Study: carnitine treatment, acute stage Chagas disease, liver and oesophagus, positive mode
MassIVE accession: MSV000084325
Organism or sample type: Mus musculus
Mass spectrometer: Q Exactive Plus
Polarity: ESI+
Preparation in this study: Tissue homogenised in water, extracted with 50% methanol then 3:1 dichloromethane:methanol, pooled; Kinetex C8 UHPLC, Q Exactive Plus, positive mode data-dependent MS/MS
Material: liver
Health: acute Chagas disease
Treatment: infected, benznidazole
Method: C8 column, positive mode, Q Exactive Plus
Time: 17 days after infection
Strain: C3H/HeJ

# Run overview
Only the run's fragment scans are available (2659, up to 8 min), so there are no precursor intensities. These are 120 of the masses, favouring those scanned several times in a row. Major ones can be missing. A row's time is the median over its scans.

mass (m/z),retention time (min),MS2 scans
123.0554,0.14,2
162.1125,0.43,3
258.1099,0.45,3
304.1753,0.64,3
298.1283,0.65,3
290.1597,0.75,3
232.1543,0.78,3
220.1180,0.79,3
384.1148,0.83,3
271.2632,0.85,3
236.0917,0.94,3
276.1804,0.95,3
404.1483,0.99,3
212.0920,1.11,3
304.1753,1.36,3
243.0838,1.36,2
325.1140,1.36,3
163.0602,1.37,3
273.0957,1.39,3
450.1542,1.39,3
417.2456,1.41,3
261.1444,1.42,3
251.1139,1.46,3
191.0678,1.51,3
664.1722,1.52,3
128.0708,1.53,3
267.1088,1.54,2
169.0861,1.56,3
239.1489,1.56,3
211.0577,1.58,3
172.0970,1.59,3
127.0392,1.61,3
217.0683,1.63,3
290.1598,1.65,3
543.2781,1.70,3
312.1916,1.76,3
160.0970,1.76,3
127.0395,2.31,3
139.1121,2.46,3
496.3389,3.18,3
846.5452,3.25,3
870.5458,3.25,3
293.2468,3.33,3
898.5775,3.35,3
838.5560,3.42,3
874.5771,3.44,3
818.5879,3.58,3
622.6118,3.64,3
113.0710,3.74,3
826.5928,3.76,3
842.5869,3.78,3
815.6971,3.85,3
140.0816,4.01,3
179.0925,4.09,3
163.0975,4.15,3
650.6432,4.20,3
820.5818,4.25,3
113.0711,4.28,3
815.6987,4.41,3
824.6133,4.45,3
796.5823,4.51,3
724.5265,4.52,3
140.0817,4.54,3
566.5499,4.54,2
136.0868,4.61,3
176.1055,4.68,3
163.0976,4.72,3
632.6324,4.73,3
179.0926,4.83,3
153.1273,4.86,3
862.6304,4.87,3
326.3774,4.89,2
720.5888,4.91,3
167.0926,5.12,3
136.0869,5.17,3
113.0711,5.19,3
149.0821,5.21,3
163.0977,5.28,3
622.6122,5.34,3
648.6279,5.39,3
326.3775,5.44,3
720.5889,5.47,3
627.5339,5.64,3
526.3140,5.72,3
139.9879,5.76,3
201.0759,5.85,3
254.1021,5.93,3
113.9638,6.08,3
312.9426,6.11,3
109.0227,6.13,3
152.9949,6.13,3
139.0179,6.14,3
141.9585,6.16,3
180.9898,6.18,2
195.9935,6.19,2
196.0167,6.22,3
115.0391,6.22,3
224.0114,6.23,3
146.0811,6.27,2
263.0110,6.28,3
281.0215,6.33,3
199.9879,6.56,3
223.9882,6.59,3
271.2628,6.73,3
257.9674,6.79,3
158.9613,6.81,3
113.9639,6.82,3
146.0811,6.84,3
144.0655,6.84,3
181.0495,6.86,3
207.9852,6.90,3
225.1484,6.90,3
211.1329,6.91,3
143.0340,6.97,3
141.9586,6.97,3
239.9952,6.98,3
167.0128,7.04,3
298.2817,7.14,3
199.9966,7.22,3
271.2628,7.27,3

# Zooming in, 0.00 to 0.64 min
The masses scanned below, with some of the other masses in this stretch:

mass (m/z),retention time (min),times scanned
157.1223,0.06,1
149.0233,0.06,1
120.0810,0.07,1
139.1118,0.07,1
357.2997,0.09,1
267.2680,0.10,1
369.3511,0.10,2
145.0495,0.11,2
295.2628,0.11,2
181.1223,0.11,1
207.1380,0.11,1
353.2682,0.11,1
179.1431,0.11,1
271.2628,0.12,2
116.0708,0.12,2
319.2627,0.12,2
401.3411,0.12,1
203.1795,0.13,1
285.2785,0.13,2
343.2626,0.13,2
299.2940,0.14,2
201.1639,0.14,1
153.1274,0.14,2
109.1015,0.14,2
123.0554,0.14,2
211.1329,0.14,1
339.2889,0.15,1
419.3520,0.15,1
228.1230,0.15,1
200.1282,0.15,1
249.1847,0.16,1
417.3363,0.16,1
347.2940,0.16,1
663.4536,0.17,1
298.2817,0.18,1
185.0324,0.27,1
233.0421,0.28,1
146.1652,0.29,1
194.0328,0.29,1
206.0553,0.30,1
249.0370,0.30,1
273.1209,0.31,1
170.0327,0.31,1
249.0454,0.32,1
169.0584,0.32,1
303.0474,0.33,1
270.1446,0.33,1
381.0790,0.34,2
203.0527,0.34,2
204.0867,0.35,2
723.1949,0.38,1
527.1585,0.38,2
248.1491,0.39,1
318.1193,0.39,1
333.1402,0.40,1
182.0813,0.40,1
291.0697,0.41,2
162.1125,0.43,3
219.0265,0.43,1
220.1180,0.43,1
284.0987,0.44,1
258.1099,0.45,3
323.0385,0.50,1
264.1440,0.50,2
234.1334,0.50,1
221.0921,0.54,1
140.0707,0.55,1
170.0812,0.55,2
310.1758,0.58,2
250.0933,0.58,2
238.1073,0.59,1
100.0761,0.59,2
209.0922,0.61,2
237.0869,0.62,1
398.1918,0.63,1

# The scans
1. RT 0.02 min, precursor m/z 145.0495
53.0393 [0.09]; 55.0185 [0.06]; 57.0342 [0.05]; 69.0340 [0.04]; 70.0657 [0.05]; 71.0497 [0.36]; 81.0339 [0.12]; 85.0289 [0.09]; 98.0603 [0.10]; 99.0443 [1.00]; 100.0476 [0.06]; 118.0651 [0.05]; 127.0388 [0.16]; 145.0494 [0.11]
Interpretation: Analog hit: Monomethyl glutaric acid | COC(=O)CCCC(=O)O | [M+H-H2O]+ | delta +15.9949 | +O. Ion formula C6H9O4+. The formula is firmer than the structure.
Peak assignments: m/z 53.0393 C4H5+ (loss of C2H4O4); m/z 55.0185 C3H3O+ (loss of C3H6O3); m/z 57.0342 C3H5O+ (loss of C3H4O3); m/z 69.0340 C4H5O+ (loss of C2H4O3); m/z 71.0497 C4H7O+ (loss of C2H2O3); m/z 81.0339 C5H5O+ (loss of CH2O2 + H2O); m/z 85.0289 C4H5O2+ (loss of C2H4O2); m/z 99.0443 C5H7O2+ (loss of CH2O2); m/z 127.0388 C6H7O3+ (loss of H2O); m/z 145.0494 C6H9O4+ precursor

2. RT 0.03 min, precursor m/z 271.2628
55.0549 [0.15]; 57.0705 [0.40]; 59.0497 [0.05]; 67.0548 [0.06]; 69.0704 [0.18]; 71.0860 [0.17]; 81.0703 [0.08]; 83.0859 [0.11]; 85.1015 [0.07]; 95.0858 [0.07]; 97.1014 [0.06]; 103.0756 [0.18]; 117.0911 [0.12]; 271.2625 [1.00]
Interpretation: C17H35O2+; most likely C17H34O2 as [M+H]+. No structure assigned. Estimated probability 0.99. Class: Fatty Acyls.
Ranked candidates for C17H34O2 [M+H]+: Methyl hexadecanoate, CCCCCCCCCCCCCCCC(=O)OC (0.21); not listed (0.79)
Peak assignments: m/z 55.0549 C4H7+; m/z 57.0705 C4H9+; m/z 59.0497 C3H7O+; m/z 67.0548 C5H7+; m/z 69.0704 C5H9+; m/z 71.0860 C5H11+; m/z 81.0703 C6H9+; m/z 83.0859 C6H11+; m/z 85.1015 C6H13+; m/z 95.0858 C7H11+; m/z 97.1014 C7H13+; m/z 103.0756 C5H11O2+; m/z 117.0911 C6H13O2+; m/z 271.2625 C17H35O2+ precursor

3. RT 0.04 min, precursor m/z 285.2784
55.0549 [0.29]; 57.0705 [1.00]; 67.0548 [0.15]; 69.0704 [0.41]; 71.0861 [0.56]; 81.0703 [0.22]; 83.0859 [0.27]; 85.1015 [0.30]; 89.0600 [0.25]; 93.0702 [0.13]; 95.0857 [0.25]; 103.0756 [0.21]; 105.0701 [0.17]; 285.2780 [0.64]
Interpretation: The ion is C18H37O2+. Estimated probability 1.00.
Peak assignments: m/z 55.0549 C4H7+; m/z 57.0705 C4H9+; m/z 67.0548 C5H7+; m/z 69.0704 C5H9+; m/z 71.0861 C5H11+; m/z 81.0703 C6H9+; m/z 83.0859 C6H11+; m/z 85.1015 C6H13+; m/z 93.0702 C7H9+; m/z 95.0857 C7H11+; m/z 103.0756 C5H11O2+; m/z 285.2780 C18H37O2+ precursor

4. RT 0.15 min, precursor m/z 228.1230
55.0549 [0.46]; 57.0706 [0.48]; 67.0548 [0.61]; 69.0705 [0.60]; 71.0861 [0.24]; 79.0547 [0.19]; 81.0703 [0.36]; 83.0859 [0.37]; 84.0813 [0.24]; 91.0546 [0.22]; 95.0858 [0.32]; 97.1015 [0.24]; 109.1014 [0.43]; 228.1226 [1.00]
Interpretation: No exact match. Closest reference: 5-(4-methyl-5-oxo-2H-furan-3-yl)pentanoic acid, CC1=C(CCCCC(=O)O)COC1=O ([M+H]+ 199.0965), shifted by +29.0265 (+CH3N). Formula C11H17NO4, [M+H]+. The scaffold is a hypothesis.
Peak assignments: m/z 55.0549 C4H7+; m/z 57.0706 C4H9+; m/z 67.0548 C5H7+; m/z 69.0705 C5H9+; m/z 71.0861 C5H11+; m/z 79.0547 C6H7+; m/z 81.0703 C6H9+; m/z 83.0859 C6H11+; m/z 84.0813 C5H10N+; m/z 91.0546 C7H7+; m/z 95.0858 C7H11+; m/z 97.1015 C7H13+; m/z 109.1014 C8H13+; m/z 228.1226 C11H18NO4+ precursor

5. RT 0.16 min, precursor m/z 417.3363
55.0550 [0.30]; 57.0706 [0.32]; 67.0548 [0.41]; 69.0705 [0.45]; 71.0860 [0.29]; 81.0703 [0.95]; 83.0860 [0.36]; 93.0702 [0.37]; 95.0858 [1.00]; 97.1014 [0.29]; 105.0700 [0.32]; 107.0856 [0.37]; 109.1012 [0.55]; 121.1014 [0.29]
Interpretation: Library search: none. No confident formula. Small ions: 121.1014 C9H13+, 109.1012 C8H13+, 107.0856 C8H11+, 105.0700 C8H9+, 97.1014 C7H13+, 95.0858 C7H11+, 93.0702 C7H9+, 83.0860 C6H11+, 81.0703 C6H9+, 71.0860 C5H11+, 69.0705 C5H9+, 67.0548 C5H7+, 57.0706 C4H9+, 55.0550 C4H7+.

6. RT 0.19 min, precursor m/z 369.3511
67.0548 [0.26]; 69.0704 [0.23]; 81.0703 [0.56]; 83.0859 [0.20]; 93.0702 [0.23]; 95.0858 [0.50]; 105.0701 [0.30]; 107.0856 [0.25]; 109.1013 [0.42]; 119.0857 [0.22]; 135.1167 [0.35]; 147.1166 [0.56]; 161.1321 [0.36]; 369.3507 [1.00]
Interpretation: The ion is C27H45+. Estimated probability 1.00. Class: Steroids and steroid derivatives.
Peak assignments: m/z 67.0548 C5H7+; m/z 69.0704 C5H9+; m/z 81.0703 C6H9+; m/z 83.0859 C6H11+; m/z 93.0702 C7H9+; m/z 95.0858 C7H11+; m/z 105.0701 C8H9+; m/z 107.0856 C8H11+; m/z 109.1013 C8H13+; m/z 119.0857 C9H11+; m/z 135.1167 C10H15+; m/z 147.1166 C11H15+; m/z 161.1321 C12H17+; m/z 369.3507 C27H45+ precursor

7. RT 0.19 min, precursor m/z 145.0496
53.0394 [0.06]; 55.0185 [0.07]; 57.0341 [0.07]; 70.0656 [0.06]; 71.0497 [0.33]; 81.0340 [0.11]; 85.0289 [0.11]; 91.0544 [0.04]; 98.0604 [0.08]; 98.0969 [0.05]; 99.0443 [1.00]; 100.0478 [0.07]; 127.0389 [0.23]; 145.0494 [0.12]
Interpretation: The ion is C6H9O4+. Estimated probability 1.00.
Peak assignments: m/z 53.0394 C4H5+ (loss of C2H4O4); m/z 55.0185 C3H3O+ (loss of C3H6O3); m/z 57.0341 C3H5O+ (loss of C3H4O3); m/z 71.0497 C4H7O+ (loss of C2H2O3); m/z 81.0340 C5H5O+ (loss of CH2O2 + H2O); m/z 85.0289 C4H5O2+ (loss of C2H4O2); m/z 99.0443 C5H7O2+ (loss of CH2O2); m/z 127.0389 C6H7O3+ (loss of H2O); m/z 145.0494 C6H9O4+ precursor

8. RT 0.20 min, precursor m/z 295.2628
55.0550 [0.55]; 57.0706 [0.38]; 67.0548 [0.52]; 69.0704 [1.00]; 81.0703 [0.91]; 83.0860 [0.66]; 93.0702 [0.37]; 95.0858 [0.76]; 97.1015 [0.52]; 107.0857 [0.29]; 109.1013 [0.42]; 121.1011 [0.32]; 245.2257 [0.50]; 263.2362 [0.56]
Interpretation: A weak lead: FA 18:1;O methyl ester, C19H36O3, [M+H-H2O]+. Estimated probability 0.66.
Peak assignments: m/z 55.0550 C4H7+; m/z 57.0706 C4H9+; m/z 67.0548 C5H7+; m/z 69.0704 C5H9+; m/z 81.0703 C6H9+; m/z 83.0860 C6H11+; m/z 93.0702 C7H9+; m/z 95.0858 C7H11+; m/z 97.1015 C7H13+; m/z 107.0857 C8H11+; m/z 109.1013 C8H13+; m/z 121.1011 C9H13+; m/z 245.2257 C18H29+; m/z 263.2362 C18H31O+ (loss of CH4O)

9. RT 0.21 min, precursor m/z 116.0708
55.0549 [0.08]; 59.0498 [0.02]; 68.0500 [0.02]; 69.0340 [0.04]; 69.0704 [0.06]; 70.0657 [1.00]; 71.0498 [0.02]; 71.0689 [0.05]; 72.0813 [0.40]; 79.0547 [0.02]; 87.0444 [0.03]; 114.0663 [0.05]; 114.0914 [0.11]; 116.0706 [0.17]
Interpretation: Tentatively Proline, O=C(O)C1CCCN1 (C5H9NO2, [M+H]+). Estimated probability 0.68. Class: Carboxylic acids and derivatives.
Ranked candidates for C5H9NO2 [M+H]+: Proline, O=C(O)C1CCCN1 (0.68); 2-imino-3-methylbutanoic acid, CC(C)C(=N)C(=O)O (0.04); 2-(prop-1-enylamino)acetic acid, CC=CNCC(=O)O (0.03); not listed (0.25)
Peak assignments: m/z 55.0549 C4H7+ (loss of CH3NO2); m/z 70.0657 C4H8N+ (loss of CH2O2); m/z 72.0813 C4H10N+ (loss of CO2); m/z 116.0706 C5H10NO2+ precursor

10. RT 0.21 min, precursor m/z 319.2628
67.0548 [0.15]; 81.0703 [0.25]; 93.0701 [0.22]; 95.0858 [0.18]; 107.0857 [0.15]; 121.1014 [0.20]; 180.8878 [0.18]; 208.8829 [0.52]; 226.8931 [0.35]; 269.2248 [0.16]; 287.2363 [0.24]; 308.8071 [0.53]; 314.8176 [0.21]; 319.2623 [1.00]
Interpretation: The ion is C21H35O2+.

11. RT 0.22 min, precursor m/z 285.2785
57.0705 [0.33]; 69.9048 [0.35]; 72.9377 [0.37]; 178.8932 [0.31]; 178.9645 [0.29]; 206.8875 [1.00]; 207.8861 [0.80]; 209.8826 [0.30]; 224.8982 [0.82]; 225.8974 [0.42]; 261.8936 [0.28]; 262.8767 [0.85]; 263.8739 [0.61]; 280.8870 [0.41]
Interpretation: Tentative composition C18H37O2+. Much of the strong signal is not assigned to this ion.

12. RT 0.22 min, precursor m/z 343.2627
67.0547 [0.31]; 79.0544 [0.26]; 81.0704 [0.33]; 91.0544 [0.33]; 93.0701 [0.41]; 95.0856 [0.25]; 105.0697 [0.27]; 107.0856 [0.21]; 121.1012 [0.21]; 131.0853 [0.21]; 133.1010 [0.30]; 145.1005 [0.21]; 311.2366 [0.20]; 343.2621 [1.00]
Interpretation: The ion is C23H35O2+. Estimated probability 1.00. Class: Fatty Acyls.
Peak assignments: m/z 67.0547 C5H7+; m/z 79.0544 C6H7+; m/z 81.0704 C6H9+; m/z 91.0544 C7H7+; m/z 93.0701 C7H9+; m/z 95.0856 C7H11+; m/z 105.0697 C8H9+; m/z 107.0856 C8H11+; m/z 121.1012 C9H13+; m/z 131.0853 C10H11+; m/z 133.1010 C10H13+; m/z 145.1005 C11H13+; m/z 311.2366 C22H31O+ (loss of CH4O); m/z 343.2621 C23H35O2+ precursor

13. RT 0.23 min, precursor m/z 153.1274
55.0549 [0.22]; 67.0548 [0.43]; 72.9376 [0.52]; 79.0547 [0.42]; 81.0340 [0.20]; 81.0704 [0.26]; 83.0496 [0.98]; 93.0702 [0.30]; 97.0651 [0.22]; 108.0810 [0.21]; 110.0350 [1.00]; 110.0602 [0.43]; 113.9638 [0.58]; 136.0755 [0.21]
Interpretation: C10H17O+; most likely C10H16O as [M+H]+. No structure assigned.

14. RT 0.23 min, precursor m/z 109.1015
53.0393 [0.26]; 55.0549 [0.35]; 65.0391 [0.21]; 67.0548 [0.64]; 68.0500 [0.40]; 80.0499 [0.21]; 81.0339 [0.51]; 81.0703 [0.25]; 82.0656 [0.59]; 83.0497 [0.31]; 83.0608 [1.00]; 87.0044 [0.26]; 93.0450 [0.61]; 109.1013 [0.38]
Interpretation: The ion is C8H13+. A better scan would help confirm this. Much of the strong signal is not assigned to this ion.

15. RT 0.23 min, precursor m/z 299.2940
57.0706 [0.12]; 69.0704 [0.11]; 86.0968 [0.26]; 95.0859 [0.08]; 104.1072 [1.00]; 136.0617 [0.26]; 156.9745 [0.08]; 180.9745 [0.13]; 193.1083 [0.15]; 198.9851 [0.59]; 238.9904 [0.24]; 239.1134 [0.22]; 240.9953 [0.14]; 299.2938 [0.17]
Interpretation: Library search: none. No confident formula. Small ions: 95.0859 C7H11+, 86.0968 C5H12N+, 69.0704 C5H9+, 57.0706 C4H9+.

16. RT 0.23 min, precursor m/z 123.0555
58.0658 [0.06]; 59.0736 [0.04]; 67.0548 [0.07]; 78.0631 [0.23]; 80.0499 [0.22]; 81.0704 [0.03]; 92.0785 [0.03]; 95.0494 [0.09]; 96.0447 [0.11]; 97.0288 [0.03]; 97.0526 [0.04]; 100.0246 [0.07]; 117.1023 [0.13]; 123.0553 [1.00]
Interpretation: Tentative composition C6H7N2O+.

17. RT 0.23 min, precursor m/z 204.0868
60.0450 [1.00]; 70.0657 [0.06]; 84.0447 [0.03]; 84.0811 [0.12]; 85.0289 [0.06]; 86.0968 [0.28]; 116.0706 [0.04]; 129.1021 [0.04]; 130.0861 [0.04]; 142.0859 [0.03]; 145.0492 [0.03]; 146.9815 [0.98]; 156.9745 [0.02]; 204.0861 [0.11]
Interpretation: The ion is C8H14NO5+. A better scan would help confirm this. Estimated probability 0.94.
Ranked candidates for C8H15NO6 [M+H-H2O]+: N-Acetyl-glucopyranosylamine, CC(=O)NC1OC(CO)C(O)C(O)C1O (0.08); N-acetylglucosamine, CC(=O)NC1C(O)OC(CO)C(O)C1O (0.03); not listed (0.89)
Peak assignments: m/z 60.0450 C2H6NO+; m/z 70.0657 C4H8N+; m/z 84.0811 C5H10N+; m/z 85.0289 C4H5O2+; m/z 86.0968 C5H12N+; m/z 116.0706 C5H10NO2+ (loss of C3H4O3); m/z 204.0861 C8H14NO5+ precursor

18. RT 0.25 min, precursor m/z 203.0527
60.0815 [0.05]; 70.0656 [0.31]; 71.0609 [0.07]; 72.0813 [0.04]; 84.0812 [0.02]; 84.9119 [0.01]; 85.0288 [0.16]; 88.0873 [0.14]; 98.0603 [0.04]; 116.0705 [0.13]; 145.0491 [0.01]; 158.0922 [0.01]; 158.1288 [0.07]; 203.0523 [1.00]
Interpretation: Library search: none. No confident formula. Small ions: 98.0603 C5H8NO+, 71.0609 C3H7N2+.

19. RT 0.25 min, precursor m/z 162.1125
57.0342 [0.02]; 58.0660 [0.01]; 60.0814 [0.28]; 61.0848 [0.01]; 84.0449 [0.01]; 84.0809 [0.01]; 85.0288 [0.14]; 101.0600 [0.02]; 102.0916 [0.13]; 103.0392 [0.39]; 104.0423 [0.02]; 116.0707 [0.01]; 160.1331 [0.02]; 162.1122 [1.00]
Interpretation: The ion is C7H16NO3+. Estimated probability 1.00. Class: Organonitrogen compounds.
Peak assignments: m/z 57.0342 C3H5O+; m/z 60.0814 C3H10N+; m/z 85.0288 C4H5O2+; m/z 101.0600 C5H9O2+ (loss of C2H7NO); m/z 102.0916 C5H12NO+ (loss of C2H4O2); m/z 103.0392 C4H7O3+ (loss of C3H9N); m/z 162.1122 C7H16NO3+ precursor

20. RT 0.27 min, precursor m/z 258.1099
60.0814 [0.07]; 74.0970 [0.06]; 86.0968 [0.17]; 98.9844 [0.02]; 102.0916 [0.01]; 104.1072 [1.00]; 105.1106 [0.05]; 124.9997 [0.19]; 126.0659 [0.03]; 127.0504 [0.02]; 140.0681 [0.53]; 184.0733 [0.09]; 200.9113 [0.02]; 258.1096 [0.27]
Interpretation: The ion is C8H21NO6P+. Estimated probability 1.00. Class: Glycerophospholipids.
Peak assignments: m/z 60.0814 C3H10N+; m/z 74.0970 C4H12N+; m/z 86.0968 C5H12N+; m/z 104.1072 C5H14NO+; m/z 124.9997 C2H6O4P+; m/z 184.0733 C5H15NO4P+ (loss of C3H6O2); m/z 258.1096 C8H21NO6P+ precursor

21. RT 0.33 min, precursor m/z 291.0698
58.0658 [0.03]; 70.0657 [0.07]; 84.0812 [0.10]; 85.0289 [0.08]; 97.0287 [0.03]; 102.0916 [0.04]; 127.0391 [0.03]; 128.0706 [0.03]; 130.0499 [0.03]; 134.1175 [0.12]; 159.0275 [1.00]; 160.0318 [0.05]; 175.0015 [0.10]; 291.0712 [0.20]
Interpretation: [M+Na]+ of C10H12N4O5; a weak lead is Inosine, O=c1nc[nH]c2c1ncn2C1OC(CO)C(O)C1O or something close to it. Estimated probability 0.64. Class: Purine nucleosides.
Ranked candidates for C10H12N4O5 [M+Na]+: Inosine, O=c1nc[nH]c2c1ncn2C1OC(CO)C(O)C1O (0.31); O=C1N=CN=C2C1C=NN2C1OC(CO)C(O)C1O (0.03); not listed (0.66)
Peak assignments: m/z 70.0657 C4H8N+; m/z 84.0812 C5H10N+; m/z 85.0289 C4H5O2+; m/z 159.0275 C5H4N4NaO+; m/z 175.0015 C7H4NaO4+; m/z 291.0712 C10H12N4NaO5+ precursor

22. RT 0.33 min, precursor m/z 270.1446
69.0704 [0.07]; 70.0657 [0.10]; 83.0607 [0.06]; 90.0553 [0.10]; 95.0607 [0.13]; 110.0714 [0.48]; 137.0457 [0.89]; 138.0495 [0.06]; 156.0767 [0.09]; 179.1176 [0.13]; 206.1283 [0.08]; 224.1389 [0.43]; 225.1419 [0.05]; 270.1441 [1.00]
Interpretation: Tentative composition C12H20N3O4+. Estimated probability 0.51.
Peak assignments: m/z 69.0704 C5H9+; m/z 70.0657 C4H8N+; m/z 83.0607 C4H7N2+; m/z 90.0553 C3H8NO2+; m/z 95.0607 C5H7N2+; m/z 110.0714 C5H8N3+; m/z 156.0767 C6H10N3O2+; m/z 179.1176 C10H15N2O+ (loss of C2H5NO3); m/z 206.1283 C11H16N3O+ (loss of CH2O2 + H2O); m/z 224.1389 C11H18N3O2+ (loss of CH2O2); m/z 270.1441 C12H20N3O4+ precursor

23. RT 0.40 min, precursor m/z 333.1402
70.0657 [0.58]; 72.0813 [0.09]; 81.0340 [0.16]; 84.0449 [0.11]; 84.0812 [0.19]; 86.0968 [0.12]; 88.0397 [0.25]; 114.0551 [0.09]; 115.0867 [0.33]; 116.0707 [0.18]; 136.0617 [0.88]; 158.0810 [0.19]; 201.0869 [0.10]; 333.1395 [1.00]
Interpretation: C12H21N4O7+; most likely C12H20N4O7 as [M+H]+. No structure assigned. Estimated probability 0.92. Class: Carboxylic acids and derivatives.
Ranked candidates for C12H20N4O7 [M+H]+: CC(=O)NC(CCCNC(=N)NC(CC(=O)O)C(=O)O)C(=O)O (in silico) (0.22); not listed (0.78)
Peak assignments: m/z 70.0657 C4H8N+; m/z 72.0813 C4H10N+; m/z 81.0340 C5H5O+; m/z 84.0449 C4H6NO+; m/z 84.0812 C5H10N+; m/z 86.0968 C5H12N+; m/z 88.0397 C3H6NO2+; m/z 114.0551 C5H8NO2+; m/z 115.0867 C5H11N2O+; m/z 116.0707 C5H10NO2+; m/z 136.0617 C4H10NO4+; m/z 158.0810 C7H12NO3+; m/z 201.0869 C8H13N2O4+; m/z 333.1395 C12H21N4O7+ precursor

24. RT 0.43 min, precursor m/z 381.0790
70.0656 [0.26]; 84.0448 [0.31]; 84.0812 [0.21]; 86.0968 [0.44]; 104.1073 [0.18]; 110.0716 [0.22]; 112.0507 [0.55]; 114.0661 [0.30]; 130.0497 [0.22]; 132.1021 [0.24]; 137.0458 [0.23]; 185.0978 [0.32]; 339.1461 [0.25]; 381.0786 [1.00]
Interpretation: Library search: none. Formula candidates: C14H17N6O3S2+ 0.10. Small ions: 130.0497 C5H8NO3+, 114.0661 C4H8N3O+, 112.0507 C4H6N3O+, 104.1073 C5H14NO+, 86.0968 C5H12N+, 84.0812 C5H10N+, 84.0448 C4H6NO+, 70.0656 C4H8N+. Possible markers: 104.1073 (choline), 84.0812 (lysine or pipecolate immonium), 84.0448 (glutamate or glutamine fragment).

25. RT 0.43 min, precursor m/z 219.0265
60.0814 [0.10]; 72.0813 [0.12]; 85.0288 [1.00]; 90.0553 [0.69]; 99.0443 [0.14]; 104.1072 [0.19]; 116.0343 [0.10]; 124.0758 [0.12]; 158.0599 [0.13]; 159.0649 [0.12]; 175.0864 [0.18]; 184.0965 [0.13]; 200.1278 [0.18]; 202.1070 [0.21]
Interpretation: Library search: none. No confident formula. Small ions: 116.0343 C4H6NO3+, 99.0443 C5H7O2+, 90.0553 C3H8NO2+, 85.0288 C4H5O2+. Possible markers: 85.0288 (the acylcarnitine marker).

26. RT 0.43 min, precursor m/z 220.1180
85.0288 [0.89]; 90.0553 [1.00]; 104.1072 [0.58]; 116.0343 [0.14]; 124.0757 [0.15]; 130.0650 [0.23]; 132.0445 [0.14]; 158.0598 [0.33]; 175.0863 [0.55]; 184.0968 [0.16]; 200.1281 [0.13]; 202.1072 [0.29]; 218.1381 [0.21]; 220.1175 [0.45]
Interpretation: Tentatively pantothenic acid, CC(C)(CO)C(O)C(=O)NCCC(=O)O (C9H17NO5, [M+H]+). Estimated probability 0.65. Class: Organooxygen compounds.
Ranked candidates for C9H17NO5 [M+H]+: pantothenic acid, CC(C)(CO)C(O)C(=O)NCCC(=O)O (0.65); CC(C)(CO)C(O)C(=O)OCCC(N)=O (0.09); 3-[(2,4-dihydroxy-4-methylpentanoyl)amino]propanoic acid, CC(C)(O)CC(O)C(=O)NCCC(=O)O (0.05); 3-[(3,5-dihydroxy-3-methylpentanoyl)amino]propanoic acid, CC(O)(CCO)CC(=O)NCCC(=O)O (0.04); not listed (0.17)
Peak assignments: m/z 85.0288 C4H5O2+; m/z 90.0553 C3H8NO2+; m/z 104.1072 C5H14NO+; m/z 116.0343 C4H6NO3+; m/z 124.0757 C7H10NO+; m/z 130.0650 C9H8N+; m/z 132.0445 C8H6NO+; m/z 184.0968 C9H14NO3+ (loss of 2 H2O); m/z 202.1072 C9H16NO4+ (loss of H2O); m/z 220.1175 C9H18NO5+ precursor

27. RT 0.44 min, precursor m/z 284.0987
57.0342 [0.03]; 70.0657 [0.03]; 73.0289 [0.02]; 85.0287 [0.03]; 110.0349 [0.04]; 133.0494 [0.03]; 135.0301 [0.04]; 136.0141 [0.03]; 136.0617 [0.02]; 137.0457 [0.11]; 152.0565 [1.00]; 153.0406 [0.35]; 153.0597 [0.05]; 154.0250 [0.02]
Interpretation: Tentative: Guanosine (C10H13N5O5, [M+H]+), N=c1nc(O)c2ncn(C3OC(CO)C(O)C3O)c2[nH]1, or a close isomer. (Nucleosides, nucleotides, and analogues > Purine nucleosides).
Peak assignments: m/z 110.0349 C4H4N3O+; m/z 135.0301 C5H3N4O+; m/z 152.0565 C5H6N5O+; m/z 153.0406 C5H5N4O2+

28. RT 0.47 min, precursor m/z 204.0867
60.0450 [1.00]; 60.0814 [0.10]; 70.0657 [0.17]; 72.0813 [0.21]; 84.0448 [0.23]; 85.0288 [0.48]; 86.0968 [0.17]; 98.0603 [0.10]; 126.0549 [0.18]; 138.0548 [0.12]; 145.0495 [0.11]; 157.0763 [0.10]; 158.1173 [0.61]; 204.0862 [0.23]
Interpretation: The ion is C8H14NO5+. Estimated probability 0.99.
Ranked candidates for C8H15NO6 [M+H-H2O]+: N-Acetyl-glucopyranosylamine, CC(=O)NC1OC(CO)C(O)C(O)C1O (0.15); not listed (0.85)
Peak assignments: m/z 60.0450 C2H6NO+; m/z 60.0814 C3H10N+; m/z 70.0657 C4H8N+; m/z 72.0813 C4H10N+; m/z 84.0448 C4H6NO+; m/z 85.0288 C4H5O2+; m/z 86.0968 C5H12N+; m/z 98.0603 C5H8NO+; m/z 126.0549 C6H8NO2+ (loss of C2H6O3); m/z 138.0548 C7H8NO2+; m/z 145.0495 C6H9O4+ (loss of C2H5NO); m/z 204.0862 C8H14NO5+ precursor

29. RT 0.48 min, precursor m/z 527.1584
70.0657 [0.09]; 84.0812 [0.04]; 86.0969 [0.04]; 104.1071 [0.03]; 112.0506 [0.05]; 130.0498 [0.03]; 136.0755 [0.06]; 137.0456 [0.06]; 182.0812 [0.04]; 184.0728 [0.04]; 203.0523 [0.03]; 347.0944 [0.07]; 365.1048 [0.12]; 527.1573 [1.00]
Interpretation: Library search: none. No confident formula. Neutral losses: C12H20O10 to 203.0523. Small ions: 130.0498 C5H8NO3+, 112.0506 C4H6N3O+, 104.1071 C5H14NO+, 86.0969 C5H12N+, 84.0812 C5H10N+, 70.0657 C4H8N+. Possible markers: 104.1071 (choline), 84.0812 (lysine or pipecolate immonium), 70.0657 (proline immonium).

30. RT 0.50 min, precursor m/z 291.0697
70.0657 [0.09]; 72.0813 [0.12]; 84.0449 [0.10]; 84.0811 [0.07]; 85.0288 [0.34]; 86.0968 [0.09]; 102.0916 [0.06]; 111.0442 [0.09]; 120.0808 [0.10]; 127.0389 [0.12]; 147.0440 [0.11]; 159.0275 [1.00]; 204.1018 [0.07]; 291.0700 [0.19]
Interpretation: Tentatively Inosine, O=c1nc[nH]c2c1ncn2C1OC(CO)C(O)C1O (C10H12N4O5, [M+Na]+). Estimated probability 0.51. Class: Purine nucleosides.
Ranked candidates for C10H12N4O5 [M+Na]+: Inosine, O=c1nc[nH]c2c1ncn2C1OC(CO)C(O)C1O (0.51); O=C1N=CN=C2C1C=NN2C1OC(CO)C(O)C1O (0.03); not listed (0.46)
Peak assignments: m/z 70.0657 C4H8N+; m/z 72.0813 C4H10N+; m/z 84.0449 C4H6NO+; m/z 84.0811 C5H10N+; m/z 85.0288 C4H5O2+; m/z 111.0442 C6H7O2+; m/z 120.0808 C8H10N+; m/z 127.0389 C6H7O3+; m/z 159.0275 C5H4N4NaO+; m/z 291.0700 C10H12N4NaO5+ precursor

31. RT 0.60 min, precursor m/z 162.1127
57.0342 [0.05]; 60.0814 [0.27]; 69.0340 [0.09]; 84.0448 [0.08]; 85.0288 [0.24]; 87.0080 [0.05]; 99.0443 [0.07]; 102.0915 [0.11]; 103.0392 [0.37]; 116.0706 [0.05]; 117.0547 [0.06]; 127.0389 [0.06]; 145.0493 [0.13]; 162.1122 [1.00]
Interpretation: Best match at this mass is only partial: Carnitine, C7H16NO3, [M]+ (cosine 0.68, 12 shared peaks). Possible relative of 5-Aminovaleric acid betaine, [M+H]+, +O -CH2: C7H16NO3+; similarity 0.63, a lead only. Formula candidates: C7H16NO3+ 0.37. Neutral losses: C2H7N to 117.0547, C2H6O to 116.0706, C3H9N to 103.0392, C2H4O2 to 102.0915. Small ions: 117.0547 C5H9O3+, 116.0706 C5H10NO2+, 103.0392 C4H7O3+, 102.0915 C5H12NO+, 60.0814 C3H10N+, 57.0342 C3H5O+.

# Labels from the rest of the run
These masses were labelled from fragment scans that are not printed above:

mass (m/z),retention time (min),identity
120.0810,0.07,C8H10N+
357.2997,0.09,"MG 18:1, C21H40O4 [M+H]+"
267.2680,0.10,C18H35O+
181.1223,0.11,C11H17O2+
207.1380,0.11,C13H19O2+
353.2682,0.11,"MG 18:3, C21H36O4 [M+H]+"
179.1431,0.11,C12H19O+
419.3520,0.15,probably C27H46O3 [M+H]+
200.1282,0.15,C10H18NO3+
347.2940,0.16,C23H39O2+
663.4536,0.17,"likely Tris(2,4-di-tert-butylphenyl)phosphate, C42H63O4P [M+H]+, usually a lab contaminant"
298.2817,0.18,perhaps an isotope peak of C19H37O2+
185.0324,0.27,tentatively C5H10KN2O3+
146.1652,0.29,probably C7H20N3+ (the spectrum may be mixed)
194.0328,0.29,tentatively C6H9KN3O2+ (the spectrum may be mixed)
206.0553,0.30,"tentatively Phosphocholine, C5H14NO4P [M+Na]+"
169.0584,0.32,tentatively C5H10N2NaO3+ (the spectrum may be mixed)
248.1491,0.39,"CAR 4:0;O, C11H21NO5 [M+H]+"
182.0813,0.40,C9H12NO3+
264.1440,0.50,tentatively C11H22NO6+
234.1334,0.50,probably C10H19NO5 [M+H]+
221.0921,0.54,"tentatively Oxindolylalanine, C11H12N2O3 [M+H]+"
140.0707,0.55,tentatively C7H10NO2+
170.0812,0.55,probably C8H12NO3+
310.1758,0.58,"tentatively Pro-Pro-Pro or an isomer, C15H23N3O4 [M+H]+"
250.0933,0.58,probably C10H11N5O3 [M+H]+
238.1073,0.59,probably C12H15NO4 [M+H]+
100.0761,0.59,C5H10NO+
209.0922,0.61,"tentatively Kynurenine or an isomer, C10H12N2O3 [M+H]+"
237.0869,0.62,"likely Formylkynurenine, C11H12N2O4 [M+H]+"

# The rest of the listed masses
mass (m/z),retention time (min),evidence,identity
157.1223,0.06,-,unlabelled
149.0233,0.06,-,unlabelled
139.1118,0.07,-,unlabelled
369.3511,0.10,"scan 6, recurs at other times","C27H45+ (perhaps background, or a peak's tail)"
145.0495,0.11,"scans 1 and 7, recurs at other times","C6H9O4+ (perhaps background, or a peak's tail)"
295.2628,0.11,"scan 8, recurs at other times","tentatively FA 18:1;O methyl ester, C19H36O3 [M+H-H2O]+ (perhaps background, or a peak's tail)"
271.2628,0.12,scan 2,probably C17H34O2 [M+H]+
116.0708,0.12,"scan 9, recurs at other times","tentatively Proline, C5H9NO2 [M+H]+ (perhaps background, or a peak's tail)"
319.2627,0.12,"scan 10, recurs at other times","probably C21H35O2+ (perhaps background, or a peak's tail)"
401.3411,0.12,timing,probably [M+H-H2O]+ of the molecule that gives 419.3520 (C27H46O3)
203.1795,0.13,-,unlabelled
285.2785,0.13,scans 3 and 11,C18H37O2+
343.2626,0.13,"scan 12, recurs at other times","C23H35O2+ (perhaps background, or a peak's tail)"
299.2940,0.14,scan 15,unlabelled
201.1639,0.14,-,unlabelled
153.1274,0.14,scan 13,probably C10H16O [M+H]+
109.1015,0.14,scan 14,probably C8H13+ (the spectrum may be mixed)
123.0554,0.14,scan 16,tentatively C6H7N2O+
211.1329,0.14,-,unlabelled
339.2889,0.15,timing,probably [M+H-H2O]+ of the molecule that gives 357.2997 (MG 18:1)
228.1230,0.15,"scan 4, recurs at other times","probably C11H17NO4 [M+H]+ (perhaps background, or a peak's tail)"
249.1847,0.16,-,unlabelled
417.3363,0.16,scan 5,unlabelled
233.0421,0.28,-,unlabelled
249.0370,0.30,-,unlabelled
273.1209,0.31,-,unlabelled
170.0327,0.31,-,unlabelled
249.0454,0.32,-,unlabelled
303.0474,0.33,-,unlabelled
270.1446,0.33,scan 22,tentatively C12H20N3O4+
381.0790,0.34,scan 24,unlabelled
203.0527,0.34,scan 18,unlabelled
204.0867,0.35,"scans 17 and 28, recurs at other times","probably C8H14NO5+ (perhaps background, or a peak's tail)"
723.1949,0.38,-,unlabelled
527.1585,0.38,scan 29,unlabelled
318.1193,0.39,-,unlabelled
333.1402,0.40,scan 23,probably C12H20N4O7 [M+H]+
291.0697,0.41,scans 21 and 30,"tentatively Inosine or an isomer, C10H12N4O5 [M+Na]+"
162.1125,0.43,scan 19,C7H16NO3+
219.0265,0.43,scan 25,unlabelled
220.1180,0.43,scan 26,"tentatively pantothenic acid, C9H17NO5 [M+H]+"
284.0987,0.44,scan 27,"tentatively Guanosine or an isomer, C10H13N5O5 [M+H]+"
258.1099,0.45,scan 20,C8H21NO6P+
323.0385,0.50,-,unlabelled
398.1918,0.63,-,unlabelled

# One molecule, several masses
- At 0.09 min, 2 masses probably come from one molecule, MG 18:1 (C21H40O4): 357.2997 [M+H]+ and 339.2889 [M+H-H2O]+.
- At 0.15 min, 2 masses probably come from one molecule, C27H46O3: 419.3520 [M+H]+ and 401.3411 [M+H-H2O]+.